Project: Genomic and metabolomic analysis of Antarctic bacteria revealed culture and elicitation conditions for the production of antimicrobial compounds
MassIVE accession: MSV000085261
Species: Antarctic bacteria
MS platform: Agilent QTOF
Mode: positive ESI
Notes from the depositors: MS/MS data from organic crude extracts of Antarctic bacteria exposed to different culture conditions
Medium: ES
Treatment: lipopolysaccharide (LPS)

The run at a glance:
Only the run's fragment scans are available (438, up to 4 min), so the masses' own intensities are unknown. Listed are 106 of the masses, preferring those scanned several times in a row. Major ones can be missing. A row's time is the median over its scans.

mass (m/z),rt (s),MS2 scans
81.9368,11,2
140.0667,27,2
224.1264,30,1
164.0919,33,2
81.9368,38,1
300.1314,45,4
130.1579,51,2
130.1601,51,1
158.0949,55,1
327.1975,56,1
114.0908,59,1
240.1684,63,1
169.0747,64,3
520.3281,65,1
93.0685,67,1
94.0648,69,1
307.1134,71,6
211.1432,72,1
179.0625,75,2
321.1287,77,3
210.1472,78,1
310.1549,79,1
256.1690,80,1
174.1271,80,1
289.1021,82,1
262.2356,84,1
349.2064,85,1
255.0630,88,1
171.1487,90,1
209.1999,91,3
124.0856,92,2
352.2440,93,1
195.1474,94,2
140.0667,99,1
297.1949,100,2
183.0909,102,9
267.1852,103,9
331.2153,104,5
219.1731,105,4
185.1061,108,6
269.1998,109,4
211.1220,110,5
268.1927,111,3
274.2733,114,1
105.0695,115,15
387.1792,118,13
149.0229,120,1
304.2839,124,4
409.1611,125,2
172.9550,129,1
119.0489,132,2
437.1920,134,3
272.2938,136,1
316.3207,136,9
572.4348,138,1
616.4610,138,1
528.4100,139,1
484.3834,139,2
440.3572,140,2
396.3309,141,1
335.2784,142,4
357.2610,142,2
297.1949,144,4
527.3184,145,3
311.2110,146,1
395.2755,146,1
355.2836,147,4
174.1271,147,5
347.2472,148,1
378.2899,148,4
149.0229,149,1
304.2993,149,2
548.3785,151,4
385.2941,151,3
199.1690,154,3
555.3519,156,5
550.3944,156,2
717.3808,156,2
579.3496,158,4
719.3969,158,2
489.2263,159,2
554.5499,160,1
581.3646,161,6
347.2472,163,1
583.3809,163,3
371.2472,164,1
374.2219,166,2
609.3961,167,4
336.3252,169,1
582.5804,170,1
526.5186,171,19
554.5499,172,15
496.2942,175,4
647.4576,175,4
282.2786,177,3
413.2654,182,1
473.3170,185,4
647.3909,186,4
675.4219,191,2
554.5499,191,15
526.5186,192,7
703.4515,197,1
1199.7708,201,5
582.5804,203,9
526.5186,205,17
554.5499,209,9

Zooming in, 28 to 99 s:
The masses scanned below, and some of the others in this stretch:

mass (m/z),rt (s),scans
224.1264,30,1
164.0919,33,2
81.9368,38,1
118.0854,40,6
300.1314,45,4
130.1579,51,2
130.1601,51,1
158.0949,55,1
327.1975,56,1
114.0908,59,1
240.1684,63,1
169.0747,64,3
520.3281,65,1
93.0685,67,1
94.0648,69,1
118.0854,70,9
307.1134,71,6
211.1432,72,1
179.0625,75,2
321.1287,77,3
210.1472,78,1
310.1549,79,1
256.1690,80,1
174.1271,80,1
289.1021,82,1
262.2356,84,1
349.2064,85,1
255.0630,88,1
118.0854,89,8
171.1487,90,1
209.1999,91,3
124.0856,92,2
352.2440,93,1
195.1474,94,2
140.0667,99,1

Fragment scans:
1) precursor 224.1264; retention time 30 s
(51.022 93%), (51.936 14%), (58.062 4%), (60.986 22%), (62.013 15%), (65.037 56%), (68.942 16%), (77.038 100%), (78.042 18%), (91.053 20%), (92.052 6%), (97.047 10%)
The ion is C12H18NO3+. A better scan would help confirm this.

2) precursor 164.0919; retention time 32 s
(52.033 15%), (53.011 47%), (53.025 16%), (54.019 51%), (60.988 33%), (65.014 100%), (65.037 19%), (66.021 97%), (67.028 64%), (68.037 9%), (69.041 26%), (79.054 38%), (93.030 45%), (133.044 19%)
Ion C7H10N5+, likely [M+H]+ of C7H9N5; structure open. A better scan would help confirm this.
Ranked candidates for C7H9N5 [M+H]+: 6-dimethylaminopurine, CN(C)c1ncnc2nc[nH]c12, p=0.41; N,N-dimethylpurin-4-amine, CN(C)C12N=CN=CC1=NC=N2, p=0.04; something else, p=0.55

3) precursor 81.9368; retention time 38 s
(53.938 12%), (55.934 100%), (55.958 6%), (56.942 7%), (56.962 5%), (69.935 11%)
Reads as inorganic or metal-containing ion.

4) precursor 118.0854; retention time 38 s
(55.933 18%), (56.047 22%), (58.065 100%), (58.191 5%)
Precursor loses C2H4O2 to 58.065. The ion is C5H12NO2+.

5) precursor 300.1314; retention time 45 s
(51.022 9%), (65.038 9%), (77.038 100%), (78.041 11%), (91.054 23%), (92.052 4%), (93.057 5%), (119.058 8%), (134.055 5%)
Assigned product ions: 91.054 C7H7+, 77.038 C6H5+, 65.038 C5H5+, 51.022 C4H3+. Ion C16H18N3O3+, likely [M+H]+ of C16H17N3O3; structure open.

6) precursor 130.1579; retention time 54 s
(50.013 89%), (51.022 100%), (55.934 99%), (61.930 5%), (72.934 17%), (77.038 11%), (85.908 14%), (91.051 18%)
Best ion formula, uncertain: C8H20N+. A better scan would help confirm this. Much of the strong signal is not assigned to this ion.

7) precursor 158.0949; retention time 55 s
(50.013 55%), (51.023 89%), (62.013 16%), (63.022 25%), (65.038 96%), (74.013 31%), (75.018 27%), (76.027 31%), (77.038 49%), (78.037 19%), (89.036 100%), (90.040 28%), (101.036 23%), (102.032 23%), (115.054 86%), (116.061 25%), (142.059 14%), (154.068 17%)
Precursor loses C4H8 to 102.032.

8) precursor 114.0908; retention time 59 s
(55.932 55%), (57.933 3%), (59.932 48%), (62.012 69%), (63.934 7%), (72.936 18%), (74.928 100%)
Best ion formula, uncertain: C6H12NO+. A better scan would help confirm this. Much of the strong signal is not assigned to this ion.

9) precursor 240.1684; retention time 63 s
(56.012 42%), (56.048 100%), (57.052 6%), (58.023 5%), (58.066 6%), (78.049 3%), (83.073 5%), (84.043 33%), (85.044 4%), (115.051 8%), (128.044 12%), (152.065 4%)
Best ion formula, uncertain: C12H22N3O2+. A better scan would help confirm this.

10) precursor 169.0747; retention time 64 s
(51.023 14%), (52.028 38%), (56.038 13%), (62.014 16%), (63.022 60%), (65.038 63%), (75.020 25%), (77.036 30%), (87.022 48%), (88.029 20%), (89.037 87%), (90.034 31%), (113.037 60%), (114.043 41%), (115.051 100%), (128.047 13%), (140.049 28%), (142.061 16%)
The ion is C11H9N2+.

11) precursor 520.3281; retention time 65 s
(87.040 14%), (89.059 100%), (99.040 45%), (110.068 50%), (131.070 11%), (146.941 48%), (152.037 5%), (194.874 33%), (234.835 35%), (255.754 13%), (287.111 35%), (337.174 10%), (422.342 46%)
The ion is C22H50NO12+. A better scan would help confirm this. Much of the strong signal is not assigned to this ion.

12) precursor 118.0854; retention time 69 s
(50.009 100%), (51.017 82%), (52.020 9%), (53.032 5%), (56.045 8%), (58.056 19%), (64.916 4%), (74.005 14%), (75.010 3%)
The ion is C5H12NO2+. A better scan would help confirm this. Much of the strong signal is not assigned to this ion.

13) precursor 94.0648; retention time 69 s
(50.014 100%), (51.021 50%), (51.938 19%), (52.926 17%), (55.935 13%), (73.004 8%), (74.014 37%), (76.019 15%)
The ion is C6H8N+. A better scan would help confirm this. Much of the strong signal is not assigned to this ion.

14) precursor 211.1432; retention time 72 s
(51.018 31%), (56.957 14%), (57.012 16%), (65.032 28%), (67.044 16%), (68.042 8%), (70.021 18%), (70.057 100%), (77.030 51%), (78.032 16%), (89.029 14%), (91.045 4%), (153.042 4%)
Best ion formula, uncertain: C11H19N2O2+. A better scan would help confirm this. Much of the strong signal is not assigned to this ion.

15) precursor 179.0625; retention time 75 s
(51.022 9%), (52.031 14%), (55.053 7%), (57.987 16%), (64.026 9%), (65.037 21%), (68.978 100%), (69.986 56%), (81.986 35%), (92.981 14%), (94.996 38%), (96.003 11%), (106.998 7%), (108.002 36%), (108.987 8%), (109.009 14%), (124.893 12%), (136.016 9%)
Fragment formulas: 109.009 C6H5S+, 94.996 C5H3S+, 68.978 C3HS+, 65.037 C5H5+, 55.053 C4H7+, 51.022 C4H3+. [M+H]+ of C9H10N2S; best candidate, uncertain: N,N-dimethyl-1,3-benzothiazol-2-amine, CN(C)c1nc2ccccc2s1.
Ranked candidates for C9H10N2S [M+H]+: N,N-dimethyl-1,3-benzothiazol-2-amine, CN(C)c1nc2ccccc2s1, p=0.60; something else, p=0.40

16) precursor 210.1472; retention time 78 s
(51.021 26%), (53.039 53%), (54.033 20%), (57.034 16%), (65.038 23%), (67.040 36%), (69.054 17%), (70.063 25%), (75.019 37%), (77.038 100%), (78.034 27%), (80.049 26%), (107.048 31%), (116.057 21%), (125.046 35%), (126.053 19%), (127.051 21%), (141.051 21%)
Best ion formula, uncertain: C12H20NO2+.

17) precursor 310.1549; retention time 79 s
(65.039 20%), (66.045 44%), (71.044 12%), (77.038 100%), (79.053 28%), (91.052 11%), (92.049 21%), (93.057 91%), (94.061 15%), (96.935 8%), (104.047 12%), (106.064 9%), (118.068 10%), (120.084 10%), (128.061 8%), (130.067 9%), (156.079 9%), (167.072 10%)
Fragment formulas: 92.049 C6H6N+, 79.053 C6H7+, 77.038 C6H5+. Ion C18H20N3O2+, likely [M+H]+ of C18H19N3O2; structure open.

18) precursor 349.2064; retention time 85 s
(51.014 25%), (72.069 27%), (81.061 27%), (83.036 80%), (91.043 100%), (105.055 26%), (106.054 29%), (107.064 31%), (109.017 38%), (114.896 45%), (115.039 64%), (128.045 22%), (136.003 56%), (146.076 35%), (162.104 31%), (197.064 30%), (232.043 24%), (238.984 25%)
Low-mass fragments fit 115.039 C5H7O3+.

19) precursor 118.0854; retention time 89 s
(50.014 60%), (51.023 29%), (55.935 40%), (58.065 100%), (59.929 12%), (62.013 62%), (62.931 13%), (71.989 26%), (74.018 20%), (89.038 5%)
Precursor loses C2H4O2 to 58.065. The ion is C5H12NO2+. A better scan would help confirm this.

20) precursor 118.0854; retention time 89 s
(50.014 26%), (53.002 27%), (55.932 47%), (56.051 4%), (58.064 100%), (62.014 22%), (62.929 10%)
Precursor loses C2H4O2 to 58.064. Best ion formula, uncertain: C5H12NO2+. Class: Carboxylic acids and derivatives.

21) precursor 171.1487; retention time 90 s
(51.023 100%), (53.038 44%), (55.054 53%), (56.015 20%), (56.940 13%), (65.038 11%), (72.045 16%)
Ion C9H19N2O+, likely [M+H]+ of C9H18N2O; structure open.
Ranked candidates for C9H18N2O [M+H]+: 3-Cyclohexyl-1,1-dimethylurea, CN(C)C(=O)NC1CCCCC1, p=0.50; something else, p=0.50

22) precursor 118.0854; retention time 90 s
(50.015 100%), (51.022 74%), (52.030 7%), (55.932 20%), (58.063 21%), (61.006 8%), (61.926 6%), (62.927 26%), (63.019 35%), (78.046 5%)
Precursor loses C2H4O2 to 58.063. Best ion formula, uncertain: C5H12NO2+.

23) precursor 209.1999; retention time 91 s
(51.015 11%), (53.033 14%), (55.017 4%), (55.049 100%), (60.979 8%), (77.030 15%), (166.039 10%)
Best ion formula, uncertain: C13H25N2+. A better scan would help confirm this. Much of the strong signal is not assigned to this ion.

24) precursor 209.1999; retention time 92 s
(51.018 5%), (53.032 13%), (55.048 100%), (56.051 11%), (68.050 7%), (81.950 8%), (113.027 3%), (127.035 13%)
Best ion formula, uncertain: C13H25N2+. A better scan would help confirm this. Much of the strong signal is not assigned to this ion.

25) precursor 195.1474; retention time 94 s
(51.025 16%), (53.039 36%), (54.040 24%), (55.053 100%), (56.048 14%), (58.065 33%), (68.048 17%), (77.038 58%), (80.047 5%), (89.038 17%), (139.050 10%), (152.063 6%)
Best ion formula, uncertain: C11H19N2O+. A better scan would help confirm this.

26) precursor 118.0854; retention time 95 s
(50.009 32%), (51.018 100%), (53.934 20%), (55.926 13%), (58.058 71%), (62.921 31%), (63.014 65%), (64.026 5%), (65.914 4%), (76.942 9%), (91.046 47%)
The ion is C5H12NO2+. A better scan would help confirm this. Much of the strong signal is not assigned to this ion.

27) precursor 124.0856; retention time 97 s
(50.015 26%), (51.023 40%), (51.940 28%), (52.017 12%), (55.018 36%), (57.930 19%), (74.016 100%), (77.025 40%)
Reads as inorganic or metal-containing ion. A better scan would help confirm this.

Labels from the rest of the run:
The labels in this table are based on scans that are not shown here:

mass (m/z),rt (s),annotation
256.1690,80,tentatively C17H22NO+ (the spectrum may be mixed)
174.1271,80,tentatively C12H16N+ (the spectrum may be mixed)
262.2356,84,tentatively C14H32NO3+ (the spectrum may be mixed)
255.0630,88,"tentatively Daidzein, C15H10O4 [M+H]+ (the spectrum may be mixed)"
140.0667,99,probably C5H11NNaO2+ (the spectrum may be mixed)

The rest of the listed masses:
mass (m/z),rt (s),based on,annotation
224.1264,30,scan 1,probably C12H18NO3+
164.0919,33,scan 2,probably C7H9N5 [M+H]+
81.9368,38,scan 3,probably an inorganic or metal-containing ion
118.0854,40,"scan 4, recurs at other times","C5H12NO2+ (perhaps background, or a peak's tail)"
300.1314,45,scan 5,probably C16H17N3O3 [M+H]+
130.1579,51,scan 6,tentatively C8H20N+ (the spectrum may be mixed)
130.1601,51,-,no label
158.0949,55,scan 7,no label
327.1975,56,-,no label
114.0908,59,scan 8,tentatively C6H12NO+ (the spectrum may be mixed)
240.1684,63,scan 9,tentatively C12H22N3O2+
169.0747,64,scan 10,C11H9N2+
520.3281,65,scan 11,probably C22H50NO12+ (the spectrum may be mixed)
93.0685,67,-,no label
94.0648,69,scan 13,probably C6H8N+ (the spectrum may be mixed)
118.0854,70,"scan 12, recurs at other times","probably C5H12NO2+ (the spectrum may be mixed) (perhaps background, or a peak's tail)"
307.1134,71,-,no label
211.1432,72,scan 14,tentatively C11H19N2O2+ (the spectrum may be mixed)
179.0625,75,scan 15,"tentatively N,N-dimethyl-1,3-benzothiazol-2-amine, C9H10N2S [M+H]+, usually a lab contaminant"
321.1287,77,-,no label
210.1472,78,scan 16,tentatively C12H20NO2+
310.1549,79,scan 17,probably C18H19N3O2 [M+H]+
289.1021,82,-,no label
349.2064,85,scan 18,no label
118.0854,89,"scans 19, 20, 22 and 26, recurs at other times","probably C5H12NO2+ (perhaps background, or a peak's tail)"
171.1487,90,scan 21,probably C9H18N2O [M+H]+
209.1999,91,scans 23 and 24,tentatively C13H25N2+ (the spectrum may be mixed)
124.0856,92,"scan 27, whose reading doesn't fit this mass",no label
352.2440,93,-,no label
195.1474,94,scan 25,tentatively C11H19N2O+